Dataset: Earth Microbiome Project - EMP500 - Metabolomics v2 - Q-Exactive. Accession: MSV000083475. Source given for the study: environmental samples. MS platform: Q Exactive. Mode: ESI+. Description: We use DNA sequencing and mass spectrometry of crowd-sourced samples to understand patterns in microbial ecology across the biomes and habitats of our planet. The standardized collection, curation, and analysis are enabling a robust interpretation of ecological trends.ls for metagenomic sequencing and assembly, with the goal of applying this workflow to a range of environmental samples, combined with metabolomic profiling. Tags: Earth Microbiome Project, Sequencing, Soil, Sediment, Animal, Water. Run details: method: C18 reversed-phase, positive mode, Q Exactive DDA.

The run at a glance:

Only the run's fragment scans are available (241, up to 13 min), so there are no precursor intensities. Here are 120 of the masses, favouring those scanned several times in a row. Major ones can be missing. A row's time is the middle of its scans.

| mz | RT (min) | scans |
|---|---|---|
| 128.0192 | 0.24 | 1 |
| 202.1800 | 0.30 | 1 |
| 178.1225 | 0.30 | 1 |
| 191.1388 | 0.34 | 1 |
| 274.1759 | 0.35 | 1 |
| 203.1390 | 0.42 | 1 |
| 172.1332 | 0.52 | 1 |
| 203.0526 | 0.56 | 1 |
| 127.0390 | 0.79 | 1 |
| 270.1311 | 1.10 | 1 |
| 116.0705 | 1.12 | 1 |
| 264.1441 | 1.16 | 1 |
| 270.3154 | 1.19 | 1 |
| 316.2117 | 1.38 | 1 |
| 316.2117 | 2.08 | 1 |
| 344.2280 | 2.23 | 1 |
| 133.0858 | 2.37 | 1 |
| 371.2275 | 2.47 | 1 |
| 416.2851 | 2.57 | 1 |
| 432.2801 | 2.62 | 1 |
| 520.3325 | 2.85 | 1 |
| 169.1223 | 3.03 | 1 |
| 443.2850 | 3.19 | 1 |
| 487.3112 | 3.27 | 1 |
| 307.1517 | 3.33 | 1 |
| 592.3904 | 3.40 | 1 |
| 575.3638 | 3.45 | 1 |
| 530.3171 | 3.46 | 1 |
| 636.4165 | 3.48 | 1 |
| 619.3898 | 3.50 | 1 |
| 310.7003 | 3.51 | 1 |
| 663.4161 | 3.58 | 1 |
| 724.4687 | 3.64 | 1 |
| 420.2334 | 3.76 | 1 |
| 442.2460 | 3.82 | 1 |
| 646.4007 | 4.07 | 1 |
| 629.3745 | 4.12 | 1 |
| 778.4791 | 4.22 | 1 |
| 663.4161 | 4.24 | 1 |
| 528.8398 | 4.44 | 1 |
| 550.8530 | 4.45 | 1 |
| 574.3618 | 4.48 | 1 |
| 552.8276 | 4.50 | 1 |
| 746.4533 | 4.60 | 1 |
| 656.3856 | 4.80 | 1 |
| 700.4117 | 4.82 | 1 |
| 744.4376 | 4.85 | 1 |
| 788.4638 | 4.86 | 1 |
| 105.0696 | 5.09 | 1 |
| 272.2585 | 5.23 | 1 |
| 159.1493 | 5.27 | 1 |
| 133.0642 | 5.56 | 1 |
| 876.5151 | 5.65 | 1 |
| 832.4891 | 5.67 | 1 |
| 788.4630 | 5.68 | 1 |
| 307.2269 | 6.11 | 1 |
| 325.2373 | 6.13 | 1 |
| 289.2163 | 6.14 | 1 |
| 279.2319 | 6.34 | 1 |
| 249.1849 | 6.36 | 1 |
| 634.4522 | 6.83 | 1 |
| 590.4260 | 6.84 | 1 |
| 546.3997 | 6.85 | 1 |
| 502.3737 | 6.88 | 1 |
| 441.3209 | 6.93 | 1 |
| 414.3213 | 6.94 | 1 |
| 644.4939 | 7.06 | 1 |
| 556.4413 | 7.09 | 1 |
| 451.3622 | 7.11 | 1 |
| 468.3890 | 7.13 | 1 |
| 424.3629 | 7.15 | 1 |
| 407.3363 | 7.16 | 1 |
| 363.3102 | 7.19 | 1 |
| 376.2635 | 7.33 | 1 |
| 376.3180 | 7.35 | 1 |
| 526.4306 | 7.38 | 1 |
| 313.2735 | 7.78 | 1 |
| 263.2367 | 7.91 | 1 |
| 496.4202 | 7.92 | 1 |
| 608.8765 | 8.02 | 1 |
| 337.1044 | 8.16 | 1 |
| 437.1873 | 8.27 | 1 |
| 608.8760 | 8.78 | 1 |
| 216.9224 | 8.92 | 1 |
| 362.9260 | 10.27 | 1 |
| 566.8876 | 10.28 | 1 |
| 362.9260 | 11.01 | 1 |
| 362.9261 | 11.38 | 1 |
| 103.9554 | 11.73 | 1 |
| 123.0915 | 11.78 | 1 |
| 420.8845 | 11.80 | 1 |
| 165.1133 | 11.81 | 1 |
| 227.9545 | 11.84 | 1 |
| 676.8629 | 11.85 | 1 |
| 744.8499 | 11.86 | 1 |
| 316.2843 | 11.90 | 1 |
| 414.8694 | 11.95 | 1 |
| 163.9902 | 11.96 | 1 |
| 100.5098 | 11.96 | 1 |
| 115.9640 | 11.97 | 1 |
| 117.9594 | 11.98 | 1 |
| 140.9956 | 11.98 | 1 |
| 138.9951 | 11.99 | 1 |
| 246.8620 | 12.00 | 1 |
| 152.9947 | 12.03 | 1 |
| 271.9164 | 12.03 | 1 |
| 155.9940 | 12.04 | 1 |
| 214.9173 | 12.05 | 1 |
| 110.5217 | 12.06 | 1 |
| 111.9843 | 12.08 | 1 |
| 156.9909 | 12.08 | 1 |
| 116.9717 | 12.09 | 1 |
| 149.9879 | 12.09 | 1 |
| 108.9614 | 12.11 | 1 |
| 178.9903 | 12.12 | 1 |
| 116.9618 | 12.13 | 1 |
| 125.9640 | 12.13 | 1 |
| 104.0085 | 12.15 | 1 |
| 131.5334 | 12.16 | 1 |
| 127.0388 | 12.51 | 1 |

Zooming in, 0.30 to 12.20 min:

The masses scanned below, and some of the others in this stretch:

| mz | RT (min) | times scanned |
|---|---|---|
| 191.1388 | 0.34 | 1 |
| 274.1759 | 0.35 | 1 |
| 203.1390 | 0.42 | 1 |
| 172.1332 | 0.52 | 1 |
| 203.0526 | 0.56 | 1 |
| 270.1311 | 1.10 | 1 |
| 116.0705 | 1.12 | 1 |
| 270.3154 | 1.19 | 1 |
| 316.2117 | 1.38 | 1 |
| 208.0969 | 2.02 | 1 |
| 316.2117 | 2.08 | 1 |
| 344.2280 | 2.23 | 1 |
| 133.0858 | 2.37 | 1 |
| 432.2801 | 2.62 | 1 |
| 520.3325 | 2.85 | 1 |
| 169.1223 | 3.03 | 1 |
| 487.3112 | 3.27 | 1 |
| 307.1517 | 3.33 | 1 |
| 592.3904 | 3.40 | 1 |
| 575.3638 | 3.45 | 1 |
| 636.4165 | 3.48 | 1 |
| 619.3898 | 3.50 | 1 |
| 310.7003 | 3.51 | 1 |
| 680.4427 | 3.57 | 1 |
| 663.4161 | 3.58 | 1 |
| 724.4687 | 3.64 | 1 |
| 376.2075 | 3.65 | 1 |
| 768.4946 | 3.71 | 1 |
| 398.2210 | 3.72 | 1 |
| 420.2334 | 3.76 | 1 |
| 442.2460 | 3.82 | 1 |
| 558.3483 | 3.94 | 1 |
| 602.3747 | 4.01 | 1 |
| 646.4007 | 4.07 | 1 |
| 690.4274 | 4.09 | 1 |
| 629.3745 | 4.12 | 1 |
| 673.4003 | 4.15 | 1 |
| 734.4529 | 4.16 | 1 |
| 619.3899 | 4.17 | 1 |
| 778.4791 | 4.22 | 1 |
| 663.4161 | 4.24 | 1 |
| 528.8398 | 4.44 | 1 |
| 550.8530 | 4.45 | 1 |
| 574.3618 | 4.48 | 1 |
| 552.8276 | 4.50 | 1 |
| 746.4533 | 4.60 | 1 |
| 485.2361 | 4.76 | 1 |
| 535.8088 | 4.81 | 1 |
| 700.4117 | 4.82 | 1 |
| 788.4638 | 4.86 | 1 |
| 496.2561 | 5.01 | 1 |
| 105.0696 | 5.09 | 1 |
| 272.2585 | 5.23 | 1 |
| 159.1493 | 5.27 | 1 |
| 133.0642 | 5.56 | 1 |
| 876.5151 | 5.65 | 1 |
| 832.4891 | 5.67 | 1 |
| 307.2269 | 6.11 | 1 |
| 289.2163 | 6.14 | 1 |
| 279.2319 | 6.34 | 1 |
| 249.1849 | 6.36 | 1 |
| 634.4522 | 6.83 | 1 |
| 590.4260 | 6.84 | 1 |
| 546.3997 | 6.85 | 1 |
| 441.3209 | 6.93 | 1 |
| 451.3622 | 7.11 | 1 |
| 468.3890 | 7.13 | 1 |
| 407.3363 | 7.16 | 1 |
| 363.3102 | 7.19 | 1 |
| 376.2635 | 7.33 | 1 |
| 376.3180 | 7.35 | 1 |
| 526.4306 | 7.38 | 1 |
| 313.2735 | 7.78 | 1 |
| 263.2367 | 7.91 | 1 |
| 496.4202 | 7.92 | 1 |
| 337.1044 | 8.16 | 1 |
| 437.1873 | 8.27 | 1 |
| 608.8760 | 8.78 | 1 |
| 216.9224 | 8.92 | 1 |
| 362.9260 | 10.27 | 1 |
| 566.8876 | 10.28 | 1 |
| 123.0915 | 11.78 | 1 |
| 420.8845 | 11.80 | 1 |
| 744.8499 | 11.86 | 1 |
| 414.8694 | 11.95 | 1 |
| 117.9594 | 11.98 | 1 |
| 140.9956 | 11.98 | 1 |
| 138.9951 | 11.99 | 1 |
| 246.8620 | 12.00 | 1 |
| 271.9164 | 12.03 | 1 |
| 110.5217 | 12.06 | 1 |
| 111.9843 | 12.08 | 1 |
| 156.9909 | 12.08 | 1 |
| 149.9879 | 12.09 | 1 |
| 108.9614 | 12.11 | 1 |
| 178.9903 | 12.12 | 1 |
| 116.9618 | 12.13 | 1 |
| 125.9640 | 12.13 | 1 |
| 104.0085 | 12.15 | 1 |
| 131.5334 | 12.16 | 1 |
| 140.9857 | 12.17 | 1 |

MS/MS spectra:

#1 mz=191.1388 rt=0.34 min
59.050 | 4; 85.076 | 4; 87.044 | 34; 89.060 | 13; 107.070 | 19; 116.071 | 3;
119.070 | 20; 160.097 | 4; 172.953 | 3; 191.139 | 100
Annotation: Best ion formula, uncertain: C8H19N2O3+.
Peak formulas, by exact mass:
191.139 C8H19N2O3+ (precursor)
160.097 C7H14NO3+ loss of CH5N
119.070 C5H11O3+ loss of C3H8N2
116.071 C5H10NO2+ loss of C3H9NO
107.070 C4H11O3+ loss of C4H8N2
89.060 C4H9O2+
87.044 C4H7O2+
85.076 C4H9N2+
59.050 C3H7O+

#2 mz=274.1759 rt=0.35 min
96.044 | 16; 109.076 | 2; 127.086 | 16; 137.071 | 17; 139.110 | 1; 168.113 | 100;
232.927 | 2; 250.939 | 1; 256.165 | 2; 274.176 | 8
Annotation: Best ion formula, uncertain: C12H24N3O4+. A better scan would help confirm this.
Peak formulas, by exact mass:
274.176 C12H24N3O4+ (precursor)
168.113 C8H14N3O+
137.071 C7H9N2O+
127.086 C6H11N2O+
96.044 C5H6NO+

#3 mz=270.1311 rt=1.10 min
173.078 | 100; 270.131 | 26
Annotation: Best ion formula, uncertain: C11H21NNaO5+. A better scan would help confirm this.
Peak formulas, by exact mass:
270.131 C11H21NNaO5+ (precursor)
173.078 C6H14NaO4+ loss of C5H7NO

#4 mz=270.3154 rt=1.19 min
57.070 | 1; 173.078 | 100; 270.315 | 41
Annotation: Best ion formula, uncertain: C18H40N+. Some main peaks are unassigned, so the spectrum may be mixed.

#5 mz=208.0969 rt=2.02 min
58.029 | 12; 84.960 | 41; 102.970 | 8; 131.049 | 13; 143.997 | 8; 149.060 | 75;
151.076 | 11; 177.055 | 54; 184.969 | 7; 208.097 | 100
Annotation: Best ion formula, uncertain: C11H14NO3+.
Peak formulas, by exact mass:
208.097 C11H14NO3+ (precursor)
177.055 C10H9O3+ loss of CH5N
151.076 C9H11O2+ loss of C2H3NO
149.060 C9H9O2+ loss of C2H5NO
131.049 C9H7O+ loss of C2H7NO2
58.029 C2H4NO+

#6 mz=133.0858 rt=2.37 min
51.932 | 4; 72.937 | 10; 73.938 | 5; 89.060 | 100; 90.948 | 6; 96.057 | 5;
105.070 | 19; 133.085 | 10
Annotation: C6H13O3+; most likely C6H12O3 as [M+H]+. No structure assigned.
Possible structures (probability):
Paraldehyde, CC1OC(C)OC(C)O1 as [M+H]+: 30%
9-Crown-3, C1COCCOCCO1 as [M+H]+: 12%
Triethylene glycol, OCCOCCOCCO as [M+H-H2O]+: 7%
not listed: 51%
Peak formulas, by exact mass:
133.085 C6H13O3+ (precursor)
89.060 C4H9O2+ loss of C2H4O

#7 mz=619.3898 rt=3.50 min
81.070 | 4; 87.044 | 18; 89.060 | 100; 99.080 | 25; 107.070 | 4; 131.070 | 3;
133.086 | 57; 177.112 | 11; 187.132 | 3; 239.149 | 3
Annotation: Best ion formula, uncertain: C28H59O14+.
Peak formulas, by exact mass:
177.112 C8H17O4+
133.086 C6H13O3+
107.070 C4H11O3+
99.080 C6H11O+
89.060 C4H9O2+
87.044 C4H7O2+
81.070 C6H9+

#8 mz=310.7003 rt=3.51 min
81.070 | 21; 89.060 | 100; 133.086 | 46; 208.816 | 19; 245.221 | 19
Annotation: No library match. No confident formula. Low-mass fragments fit 89.060 C4H9O2+, 81.070 C6H9+.

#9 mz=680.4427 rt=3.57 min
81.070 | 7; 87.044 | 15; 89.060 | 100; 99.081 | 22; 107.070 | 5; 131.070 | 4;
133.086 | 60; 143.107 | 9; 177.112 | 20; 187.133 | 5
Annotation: Tentatively OCCOCCOCCOCCOCCOCCOCCCCOCCOCCOCCOCCOCCOCCOCCO or a related isomer (C30H62O15, [M+NH4]+). Likely class: Organooxygen compounds.
Peak formulas, by exact mass:
187.133 C10H19O3+
177.112 C8H17O4+
143.107 C8H15O2+
133.086 C6H13O3+
131.070 C6H11O3+
107.070 C4H11O3+
99.081 C6H11O+
89.060 C4H9O2+
87.044 C4H7O2+
81.070 C6H9+

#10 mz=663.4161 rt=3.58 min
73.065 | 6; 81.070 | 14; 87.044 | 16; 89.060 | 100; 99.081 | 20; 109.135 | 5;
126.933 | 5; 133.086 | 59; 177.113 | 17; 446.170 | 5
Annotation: Appears at about the same time as scan 9, and together they fit one molecule, C30H62O15, as [M+NH4]+ there and [M+H]+ here. That would make the ion C30H63O15+.
Peak formulas, by exact mass:
177.113 C8H17O4+
133.086 C6H13O3+
99.081 C6H11O+
89.060 C4H9O2+
87.044 C4H7O2+
81.070 C6H9+
73.065 C4H9O+

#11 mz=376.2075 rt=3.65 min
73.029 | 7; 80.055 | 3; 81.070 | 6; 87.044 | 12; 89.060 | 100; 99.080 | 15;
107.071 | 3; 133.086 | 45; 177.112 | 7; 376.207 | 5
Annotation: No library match. Candidate ion formulas, none certain: C16H30N3O7+ 0.49. Low-mass fragments fit 133.086 C6H13O3+, 99.080 C6H11O+, 89.060 C4H9O2+, 87.044 C4H7O2+, 81.070 C6H9+, 73.029 C3H5O2+.

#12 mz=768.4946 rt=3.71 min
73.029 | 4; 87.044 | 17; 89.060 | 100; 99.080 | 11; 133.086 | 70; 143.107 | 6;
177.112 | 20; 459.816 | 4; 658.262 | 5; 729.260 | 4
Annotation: C34H74NO17+; most likely C34H70O17 as [M+NH4]+. No structure assigned.
Possible structures for C34H70O17 [M+NH4]+ (probability):
CCC(CO)(COCCOCCOCCOCCOCCOCCOCCO)COCCOCCOCCOCCOCCOCCOCCO (in silico): 7%
CCC(COCCOCCOCCOCCO)(COCCOCCOCCOCCOCCO)COCCOCCOCCOCCOCCO (in silico): 4%
not listed: 89%
Peak formulas, by exact mass:
177.112 C8H17O4+
143.107 C8H15O2+
133.086 C6H13O3+
99.080 C6H11O+
89.060 C4H9O2+
87.044 C4H7O2+

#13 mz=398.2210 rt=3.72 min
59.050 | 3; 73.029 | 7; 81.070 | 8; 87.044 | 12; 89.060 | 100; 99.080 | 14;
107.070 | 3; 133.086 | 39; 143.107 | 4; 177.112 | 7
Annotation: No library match. Candidate ion formulas, none certain: C17H36NO7S+ 0.28. Low-mass fragments fit 133.086 C6H13O3+, 99.080 C6H11O+, 89.060 C4H9O2+, 87.044 C4H7O2+, 81.070 C6H9+, 73.029 C3H5O2+.

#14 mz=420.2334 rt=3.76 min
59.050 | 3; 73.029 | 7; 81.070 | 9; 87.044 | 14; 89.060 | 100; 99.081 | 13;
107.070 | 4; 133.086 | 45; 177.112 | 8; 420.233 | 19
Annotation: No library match. Candidate ion formulas, none certain: C18H34N3O8+ 0.12. Low-mass fragments fit 133.086 C6H13O3+, 99.081 C6H11O+, 89.060 C4H9O2+, 87.044 C4H7O2+, 81.070 C6H9+, 73.029 C3H5O2+.

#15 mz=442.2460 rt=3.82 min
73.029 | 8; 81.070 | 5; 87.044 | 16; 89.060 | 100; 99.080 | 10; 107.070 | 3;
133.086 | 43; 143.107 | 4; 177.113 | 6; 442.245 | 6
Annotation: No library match. Candidate ion formulas, none certain: C19H40NO8S+ 0.10. Low-mass fragments fit 133.086 C6H13O3+, 99.080 C6H11O+, 89.060 C4H9O2+, 87.044 C4H7O2+, 81.070 C6H9+, 73.029 C3H5O2+.

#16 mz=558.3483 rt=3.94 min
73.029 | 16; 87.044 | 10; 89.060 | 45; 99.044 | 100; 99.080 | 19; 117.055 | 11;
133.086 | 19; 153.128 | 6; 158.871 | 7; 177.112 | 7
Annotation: C25H52NO12+; most likely C25H48O12 as [M+NH4]+. No structure assigned. Likely class: Carboxylic acids and derivatives.
Peak formulas, by exact mass:
177.112 C8H17O4+
153.128 C10H17O+
133.086 C6H13O3+
117.055 C5H9O3+
99.080 C6H11O+
99.044 C5H7O2+
89.060 C4H9O2+
87.044 C4H7O2+
73.029 C3H5O2+

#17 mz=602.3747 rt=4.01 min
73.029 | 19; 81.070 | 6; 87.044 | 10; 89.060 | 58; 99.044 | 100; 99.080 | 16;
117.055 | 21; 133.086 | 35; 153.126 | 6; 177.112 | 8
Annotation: C27H56NO13+; most likely C27H52O13 as [M+NH4]+. No structure assigned.
Peak formulas, by exact mass:
177.112 C8H17O4+
133.086 C6H13O3+
117.055 C5H9O3+
99.080 C6H11O+
99.044 C5H7O2+
89.060 C4H9O2+
87.044 C4H7O2+
81.070 C6H9+
73.029 C3H5O2+

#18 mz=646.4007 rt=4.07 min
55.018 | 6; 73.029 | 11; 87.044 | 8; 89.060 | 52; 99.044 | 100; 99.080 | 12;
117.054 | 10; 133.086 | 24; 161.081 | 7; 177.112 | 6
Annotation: C29H60NO14+; most likely C29H56O14 as [M+NH4]+. No structure assigned. Likely class: Carboxylic acids and derivatives.
Possible structures for C29H56O14 [M+NH4]+ (probability):
C#CCOCCOCCOCCOCCOCCOCCOCCOCCOCCOCCOCCOCCOCCO: 21%
not listed: 79%
Peak formulas, by exact mass:
177.112 C8H17O4+
161.081 C7H13O4+
133.086 C6H13O3+
117.054 C5H9O3+
99.080 C6H11O+
99.044 C5H7O2+
89.060 C4H9O2+
87.044 C4H7O2+
73.029 C3H5O2+
55.018 C3H3O+

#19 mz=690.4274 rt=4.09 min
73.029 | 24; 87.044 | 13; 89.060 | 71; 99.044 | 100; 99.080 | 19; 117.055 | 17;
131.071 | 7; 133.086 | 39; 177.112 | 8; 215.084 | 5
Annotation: C31H64NO15+; most likely C31H60O15 as [M+NH4]+. No structure assigned.
Possible structures for C31H60O15 [M+NH4]+ (probability):
C#CCOCCOCCOCCOCCOCCOCCOCCOCCOCCOCCOCCOCCOCCOCCO: 19%
C=CC(=O)OCCOCCOCCOCCOCCOCCOCCOCCOCCOCCOCCOCCOCCOCC: 6%
not listed: 75%
Peak formulas, by exact mass:
177.112 C8H17O4+
133.086 C6H13O3+
131.071 C6H11O3+
117.055 C5H9O3+
99.080 C6H11O+
99.044 C5H7O2+
89.060 C4H9O2+
87.044 C4H7O2+
73.029 C3H5O2+

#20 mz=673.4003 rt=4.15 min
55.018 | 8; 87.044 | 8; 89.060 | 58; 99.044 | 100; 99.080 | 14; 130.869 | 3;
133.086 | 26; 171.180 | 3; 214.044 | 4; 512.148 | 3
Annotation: Appears at about the same time as scan 19, and the two masses fit one molecule, C31H60O15, as [M+NH4]+ there and [M+H]+ here. That would make the ion C31H61O15+.
Peak formulas, by exact mass:
133.086 C6H13O3+
99.080 C6H11O+
99.044 C5H7O2+
89.060 C4H9O2+
87.044 C4H7O2+
55.018 C3H3O+

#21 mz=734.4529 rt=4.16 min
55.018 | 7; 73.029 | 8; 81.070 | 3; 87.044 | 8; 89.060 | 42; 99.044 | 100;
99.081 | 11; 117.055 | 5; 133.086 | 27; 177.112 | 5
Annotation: C33H68NO16+; most likely C33H64O16 as [M+NH4]+. No structure assigned.
Peak formulas, by exact mass:
177.112 C8H17O4+
133.086 C6H13O3+
117.055 C5H9O3+
99.081 C6H11O+
99.044 C5H7O2+
89.060 C4H9O2+
87.044 C4H7O2+
73.029 C3H5O2+
55.018 C3H3O+

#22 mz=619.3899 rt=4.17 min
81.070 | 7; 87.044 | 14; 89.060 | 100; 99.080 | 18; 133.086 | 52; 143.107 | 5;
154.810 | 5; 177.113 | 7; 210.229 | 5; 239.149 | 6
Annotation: Best ion formula, uncertain: C28H59O14+.
Peak formulas, by exact mass:
239.149 C10H23O6+
177.113 C8H17O4+
143.107 C8H15O2+
133.086 C6H13O3+
99.080 C6H11O+
89.060 C4H9O2+
87.044 C4H7O2+
81.070 C6H9+

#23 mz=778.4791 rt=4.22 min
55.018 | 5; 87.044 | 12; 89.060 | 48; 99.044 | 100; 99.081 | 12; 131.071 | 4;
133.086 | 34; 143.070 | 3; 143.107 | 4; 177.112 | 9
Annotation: C35H72NO17+; most likely C35H68O17 as [M+NH4]+. No structure assigned.
Possible structures for C35H68O17 [M+NH4]+ (probability):
C#CCOCCOCCOCCOCCOCCOCCOCCOCCOCCOCCOCCOCCOCCOCCOCCOCCO: 16%
not listed: 84%
Peak formulas, by exact mass:
177.112 C8H17O4+
133.086 C6H13O3+
99.081 C6H11O+
99.044 C5H7O2+
89.060 C4H9O2+
87.044 C4H7O2+
55.018 C3H3O+

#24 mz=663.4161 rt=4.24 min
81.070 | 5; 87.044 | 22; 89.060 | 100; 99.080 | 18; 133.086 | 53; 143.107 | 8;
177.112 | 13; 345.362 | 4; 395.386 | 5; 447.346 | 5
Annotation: C30H63O15+; most likely C30H62O15 as [M+H]+. No structure assigned. Likely class: Organooxygen compounds.
Peak formulas, by exact mass:
177.112 C8H17O4+
143.107 C8H15O2+
133.086 C6H13O3+
99.080 C6H11O+
89.060 C4H9O2+
87.044 C4H7O2+
81.070 C6H9+

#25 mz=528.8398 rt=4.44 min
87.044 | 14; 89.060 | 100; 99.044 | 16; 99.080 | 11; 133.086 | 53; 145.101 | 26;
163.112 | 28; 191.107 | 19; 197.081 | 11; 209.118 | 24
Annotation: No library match. No confident formula. Low-mass fragments fit 163.112 C11H15O+, 145.101 C11H13+, 133.086 C6H13O3+, 99.080 C6H11O+, 99.044 C5H7O2+, 89.060 C4H9O2+, 87.044 C4H7O2+.

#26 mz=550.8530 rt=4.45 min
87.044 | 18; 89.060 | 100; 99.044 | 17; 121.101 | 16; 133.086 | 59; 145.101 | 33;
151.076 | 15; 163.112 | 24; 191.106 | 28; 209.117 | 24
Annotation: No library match. No confident formula. Low-mass fragments fit 163.112 C11H15O+, 151.076 C9H11O2+, 145.101 C11H13+, 133.086 C6H13O3+, 121.101 C9H13+, 99.044 C5H7O2+, 89.060 C4H9O2+, 87.044 C4H7O2+.

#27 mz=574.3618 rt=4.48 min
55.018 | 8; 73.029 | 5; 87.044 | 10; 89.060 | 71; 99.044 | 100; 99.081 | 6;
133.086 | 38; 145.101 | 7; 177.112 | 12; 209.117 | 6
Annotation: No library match. No confident formula. Low-mass fragments fit 145.101 C11H13+, 133.086 C6H13O3+, 99.081 C6H11O+, 99.044 C5H7O2+, 89.060 C4H9O2+, 87.044 C4H7O2+, 55.018 C3H3O+.

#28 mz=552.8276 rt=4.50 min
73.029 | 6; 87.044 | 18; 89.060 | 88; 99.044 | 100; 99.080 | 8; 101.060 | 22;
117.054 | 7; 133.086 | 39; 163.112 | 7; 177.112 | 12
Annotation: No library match. No confident formula. Low-mass fragments fit 163.112 C11H15O+, 133.086 C6H13O3+, 117.054 C5H9O3+, 101.060 C5H9O2+, 99.080 C6H11O+, 99.044 C5H7O2+, 89.060 C4H9O2+, 87.044 C4H7O2+, 73.029 C3H5O2+.

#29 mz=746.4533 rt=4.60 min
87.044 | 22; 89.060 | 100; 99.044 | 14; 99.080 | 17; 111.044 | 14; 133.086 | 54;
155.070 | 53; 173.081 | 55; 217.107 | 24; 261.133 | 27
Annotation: C34H68NO16+; most likely C34H64O16 as [M+NH4]+. No structure assigned.
Peak formulas, by exact mass:
261.133 C12H21O6+
217.107 C10H17O5+
173.081 C8H13O4+
155.070 C8H11O3+
133.086 C6H13O3+
111.044 C6H7O2+
99.080 C6H11O+
99.044 C5H7O2+
89.060 C4H9O2+
87.044 C4H7O2+

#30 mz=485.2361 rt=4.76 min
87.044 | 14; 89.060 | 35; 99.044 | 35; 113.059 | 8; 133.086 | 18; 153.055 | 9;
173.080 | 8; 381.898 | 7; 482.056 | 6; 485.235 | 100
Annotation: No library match. Candidate ion formulas, none certain: C24H37O10+ 0.11. Low-mass fragments fit 153.055 C8H9O3+, 133.086 C6H13O3+, 99.044 C5H7O2+, 89.060 C4H9O2+, 87.044 C4H7O2+.

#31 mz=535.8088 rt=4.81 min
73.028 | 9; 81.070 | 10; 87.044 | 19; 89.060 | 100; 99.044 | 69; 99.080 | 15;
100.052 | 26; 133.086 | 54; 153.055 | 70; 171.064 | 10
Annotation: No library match. No confident formula. Low-mass fragments fit 153.055 C8H9O3+, 133.086 C6H13O3+, 99.080 C6H11O+, 99.044 C5H7O2+, 89.060 C4H9O2+, 87.044 C4H7O2+, 81.070 C6H9+, 73.028 C3H5O2+.

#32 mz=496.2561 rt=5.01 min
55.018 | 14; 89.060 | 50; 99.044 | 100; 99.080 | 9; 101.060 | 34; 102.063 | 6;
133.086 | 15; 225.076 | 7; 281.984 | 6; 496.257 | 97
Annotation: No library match. No confident formula. Low-mass fragments fit 133.086 C6H13O3+, 101.060 C5H9O2+, 99.080 C6H11O+, 99.044 C5H7O2+, 89.060 C4H9O2+, 55.018 C3H3O+.

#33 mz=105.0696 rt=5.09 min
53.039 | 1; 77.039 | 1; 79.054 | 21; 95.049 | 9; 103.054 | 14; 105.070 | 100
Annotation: Composition C8H9+; not identified further.

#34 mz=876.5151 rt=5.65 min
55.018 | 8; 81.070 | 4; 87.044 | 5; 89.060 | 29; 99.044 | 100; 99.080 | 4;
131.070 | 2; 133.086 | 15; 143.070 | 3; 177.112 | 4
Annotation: Best ion formula, uncertain: C40H78NO19+.
Peak formulas, by exact mass:
133.086 C6H13O3+
99.044 C5H7O2+
89.060 C4H9O2+
87.044 C4H7O2+
55.018 C3H3O+

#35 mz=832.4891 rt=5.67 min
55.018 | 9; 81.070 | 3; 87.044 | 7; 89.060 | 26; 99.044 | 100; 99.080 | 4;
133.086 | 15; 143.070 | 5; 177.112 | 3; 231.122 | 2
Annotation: C38H74NO18+; most likely C38H70O18 as [M+NH4]+. No structure assigned.
Peak formulas, by exact mass:
143.070 C7H11O3+
133.086 C6H13O3+
99.044 C5H7O2+
89.060 C4H9O2+
87.044 C4H7O2+
55.018 C3H3O+

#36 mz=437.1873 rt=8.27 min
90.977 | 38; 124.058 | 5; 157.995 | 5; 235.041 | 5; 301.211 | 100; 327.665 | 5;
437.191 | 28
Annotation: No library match. Candidate ion formulas, none certain: C18H34N2O6PS+ 0.29.

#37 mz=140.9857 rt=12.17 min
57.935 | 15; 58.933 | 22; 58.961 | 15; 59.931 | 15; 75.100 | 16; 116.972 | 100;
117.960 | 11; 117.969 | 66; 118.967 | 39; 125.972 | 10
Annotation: Reads as inorganic or metal-containing ion.

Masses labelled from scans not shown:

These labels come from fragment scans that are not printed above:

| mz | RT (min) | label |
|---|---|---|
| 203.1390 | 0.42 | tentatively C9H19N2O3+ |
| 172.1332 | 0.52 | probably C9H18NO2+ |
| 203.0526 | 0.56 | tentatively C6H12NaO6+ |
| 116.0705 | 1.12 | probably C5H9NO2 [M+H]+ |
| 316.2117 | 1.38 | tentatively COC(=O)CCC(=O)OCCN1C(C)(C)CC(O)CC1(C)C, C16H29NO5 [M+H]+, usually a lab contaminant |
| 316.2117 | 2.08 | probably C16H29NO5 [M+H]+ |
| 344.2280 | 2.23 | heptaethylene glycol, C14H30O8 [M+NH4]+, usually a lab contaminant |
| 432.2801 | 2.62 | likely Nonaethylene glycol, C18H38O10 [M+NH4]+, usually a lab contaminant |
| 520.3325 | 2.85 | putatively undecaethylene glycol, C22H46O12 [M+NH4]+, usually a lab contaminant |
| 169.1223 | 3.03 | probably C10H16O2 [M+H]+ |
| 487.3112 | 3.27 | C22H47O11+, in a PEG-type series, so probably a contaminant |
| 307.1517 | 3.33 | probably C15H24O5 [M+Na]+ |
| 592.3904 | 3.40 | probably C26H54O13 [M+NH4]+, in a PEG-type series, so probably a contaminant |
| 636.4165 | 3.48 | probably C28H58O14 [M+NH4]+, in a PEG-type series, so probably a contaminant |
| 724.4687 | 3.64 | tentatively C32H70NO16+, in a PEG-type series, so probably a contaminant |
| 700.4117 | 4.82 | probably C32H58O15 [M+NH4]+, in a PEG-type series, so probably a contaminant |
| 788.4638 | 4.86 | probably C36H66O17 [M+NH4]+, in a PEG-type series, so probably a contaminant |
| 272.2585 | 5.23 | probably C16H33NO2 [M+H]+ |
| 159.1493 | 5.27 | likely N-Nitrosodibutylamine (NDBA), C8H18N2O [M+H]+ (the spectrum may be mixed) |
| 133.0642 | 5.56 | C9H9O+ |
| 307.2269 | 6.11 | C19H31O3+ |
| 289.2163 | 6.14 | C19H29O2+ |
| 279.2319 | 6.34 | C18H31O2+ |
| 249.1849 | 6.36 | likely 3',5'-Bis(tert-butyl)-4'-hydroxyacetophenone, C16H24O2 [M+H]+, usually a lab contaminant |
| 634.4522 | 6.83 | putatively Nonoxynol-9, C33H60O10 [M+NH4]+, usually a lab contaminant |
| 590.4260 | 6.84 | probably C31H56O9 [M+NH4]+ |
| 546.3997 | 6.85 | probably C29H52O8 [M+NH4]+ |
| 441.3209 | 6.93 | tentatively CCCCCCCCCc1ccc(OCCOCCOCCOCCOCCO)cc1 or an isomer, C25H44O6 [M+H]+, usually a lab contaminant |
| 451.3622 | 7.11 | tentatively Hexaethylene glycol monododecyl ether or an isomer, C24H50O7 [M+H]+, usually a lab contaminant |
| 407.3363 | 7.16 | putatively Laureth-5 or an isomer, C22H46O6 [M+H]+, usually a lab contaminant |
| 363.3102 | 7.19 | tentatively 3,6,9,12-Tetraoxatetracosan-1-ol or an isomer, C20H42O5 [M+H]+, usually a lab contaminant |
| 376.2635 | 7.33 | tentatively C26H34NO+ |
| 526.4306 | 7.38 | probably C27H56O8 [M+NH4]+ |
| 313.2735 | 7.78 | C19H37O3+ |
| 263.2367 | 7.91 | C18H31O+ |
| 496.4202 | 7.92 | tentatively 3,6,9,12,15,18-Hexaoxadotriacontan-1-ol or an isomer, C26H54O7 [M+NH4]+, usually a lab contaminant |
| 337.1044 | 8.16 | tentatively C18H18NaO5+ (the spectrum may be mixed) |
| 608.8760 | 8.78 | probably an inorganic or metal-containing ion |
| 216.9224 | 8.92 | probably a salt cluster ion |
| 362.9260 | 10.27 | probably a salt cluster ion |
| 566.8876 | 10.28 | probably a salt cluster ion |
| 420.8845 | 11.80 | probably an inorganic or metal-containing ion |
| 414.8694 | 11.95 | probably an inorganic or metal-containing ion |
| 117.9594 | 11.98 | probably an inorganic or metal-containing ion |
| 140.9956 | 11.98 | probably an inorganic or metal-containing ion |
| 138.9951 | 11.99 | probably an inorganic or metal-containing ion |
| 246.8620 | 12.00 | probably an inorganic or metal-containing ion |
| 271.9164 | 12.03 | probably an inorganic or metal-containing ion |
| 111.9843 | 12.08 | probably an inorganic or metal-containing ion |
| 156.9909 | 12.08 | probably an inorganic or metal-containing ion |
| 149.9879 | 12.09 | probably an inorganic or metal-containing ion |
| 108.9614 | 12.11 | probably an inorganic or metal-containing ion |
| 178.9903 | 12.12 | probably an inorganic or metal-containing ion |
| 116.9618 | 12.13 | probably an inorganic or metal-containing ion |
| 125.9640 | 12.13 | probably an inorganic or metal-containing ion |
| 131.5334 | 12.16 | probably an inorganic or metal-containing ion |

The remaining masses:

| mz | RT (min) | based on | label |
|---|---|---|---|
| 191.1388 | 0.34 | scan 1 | tentatively C8H19N2O3+ |
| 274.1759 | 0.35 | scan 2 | tentatively C12H24N3O4+ |
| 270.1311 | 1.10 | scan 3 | tentatively C11H21NNaO5+ |
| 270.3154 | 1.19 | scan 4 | tentatively C18H40N+ (the spectrum may be mixed) |
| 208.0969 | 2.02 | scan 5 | tentatively C11H14NO3+ |
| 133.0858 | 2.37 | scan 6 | probably C6H12O3 [M+H]+ |
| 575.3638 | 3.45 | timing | probably [M+H]+ of the molecule that gives 592.3904 (C26H54O13), in a PEG-type series, so probably a contaminant |
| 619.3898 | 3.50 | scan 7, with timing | probably [M+H]+ of the molecule that gives 636.4165 (C28H58O14), in a PEG-type series, so probably a contaminant |
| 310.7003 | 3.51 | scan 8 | unknown |
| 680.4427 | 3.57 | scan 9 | tentatively OCCOCCOCCOCCOCCOCCOCCCCOCCOCCOCCOCCOCCOCCOCCO or an isomer, C30H62O15 [M+NH4]+, usually a lab contaminant |
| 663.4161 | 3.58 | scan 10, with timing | probably [M+H]+ of the molecule that gives 680.4427 (C30H62O15), usually a lab contaminant |
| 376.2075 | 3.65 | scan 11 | unknown |
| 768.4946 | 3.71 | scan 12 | probably C34H70O17 [M+NH4]+, in a PEG-type series, so probably a contaminant |
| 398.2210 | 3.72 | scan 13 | unknown |
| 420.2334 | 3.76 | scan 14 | unknown |
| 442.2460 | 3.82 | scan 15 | unknown |
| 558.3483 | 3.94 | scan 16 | probably C25H48O12 [M+NH4]+, in a PEG-type series, so probably a contaminant |
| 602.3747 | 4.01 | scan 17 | probably C27H52O13 [M+NH4]+, in a PEG-type series, so probably a contaminant |
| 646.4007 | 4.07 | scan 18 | probably C29H56O14 [M+NH4]+, in a PEG-type series, so probably a contaminant |
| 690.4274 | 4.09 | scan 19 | probably C31H60O15 [M+NH4]+, in a PEG-type series, so probably a contaminant |
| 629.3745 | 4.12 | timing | probably [M+H]+ of the molecule that gives 646.4007 (C29H56O14), in a PEG-type series, so probably a contaminant |
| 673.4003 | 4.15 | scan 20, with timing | probably [M+H]+ of the molecule that gives 690.4274 (C31H60O15), in a PEG-type series, so probably a contaminant |
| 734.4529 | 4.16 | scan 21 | probably C33H64O16 [M+NH4]+, in a PEG-type series, so probably a contaminant |
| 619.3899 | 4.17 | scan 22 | tentatively C28H59O14+ |
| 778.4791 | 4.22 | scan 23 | probably C35H68O17 [M+NH4]+, in a PEG-type series, so probably a contaminant |
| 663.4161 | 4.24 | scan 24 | probably C30H62O15 [M+H]+ |
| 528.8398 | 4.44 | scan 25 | unknown |
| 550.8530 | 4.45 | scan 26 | unknown |
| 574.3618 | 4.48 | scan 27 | unknown |
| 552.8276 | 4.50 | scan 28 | unknown |
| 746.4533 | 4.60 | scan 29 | probably C34H64O16 [M+NH4]+ |
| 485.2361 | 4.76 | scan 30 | unknown |
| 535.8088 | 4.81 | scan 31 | unknown |
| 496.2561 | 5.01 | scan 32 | unknown |
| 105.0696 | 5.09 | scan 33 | probably C8H9+ |
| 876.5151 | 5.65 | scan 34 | tentatively C40H78NO19+ |
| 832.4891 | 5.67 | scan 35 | probably C38H70O18 [M+NH4]+ |
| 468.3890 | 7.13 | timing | probably [M+NH4]+ of the molecule that gives 451.3622 (tentatively Hexaethylene glycol monododecyl ether or an isomer), usually a lab contaminant |
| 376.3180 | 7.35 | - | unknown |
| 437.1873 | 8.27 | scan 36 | unknown |
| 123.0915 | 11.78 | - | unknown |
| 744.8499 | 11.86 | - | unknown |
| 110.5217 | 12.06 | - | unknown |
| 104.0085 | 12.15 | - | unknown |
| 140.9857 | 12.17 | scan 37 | probably an inorganic or metal-containing ion |

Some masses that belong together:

- At 3.40 min, 2 masses probably come from one molecule, C26H54O13, in a PEG-type series, so probably a contaminant: 592.3904 [M+NH4]+ and 575.3638 [M+H]+.
- At 3.48 min, 2 masses probably come from one molecule, C28H58O14, in a PEG-type series, so probably a contaminant: 636.4165 [M+NH4]+ and 619.3898 [M+H]+.
- At 3.57 min, 2 masses probably come from one molecule, tentatively OCCOCCOCCOCCOCCOCCOCCCCOCCOCCOCCOCCOCCOCCOCCO or an isomer (C30H62O15), usually a lab contaminant: 680.4427 [M+NH4]+ and 663.4161 [M+H]+.
- At 4.07 min, 2 masses probably come from one molecule, C29H56O14, in a PEG-type series, so probably a contaminant: 646.4007 [M+NH4]+ and 629.3745 [M+H]+.
- At 4.09 min, 2 masses probably come from one molecule, C31H60O15, in a PEG-type series, so probably a contaminant: 690.4274 [M+NH4]+ and 673.4003 [M+H]+.
- At 7.11 min, 2 masses probably come from one molecule, tentatively Hexaethylene glycol monododecyl ether or an isomer (C24H50O7), usually a lab contaminant: 451.3622 [M+H]+ and 468.3890 [M+NH4]+.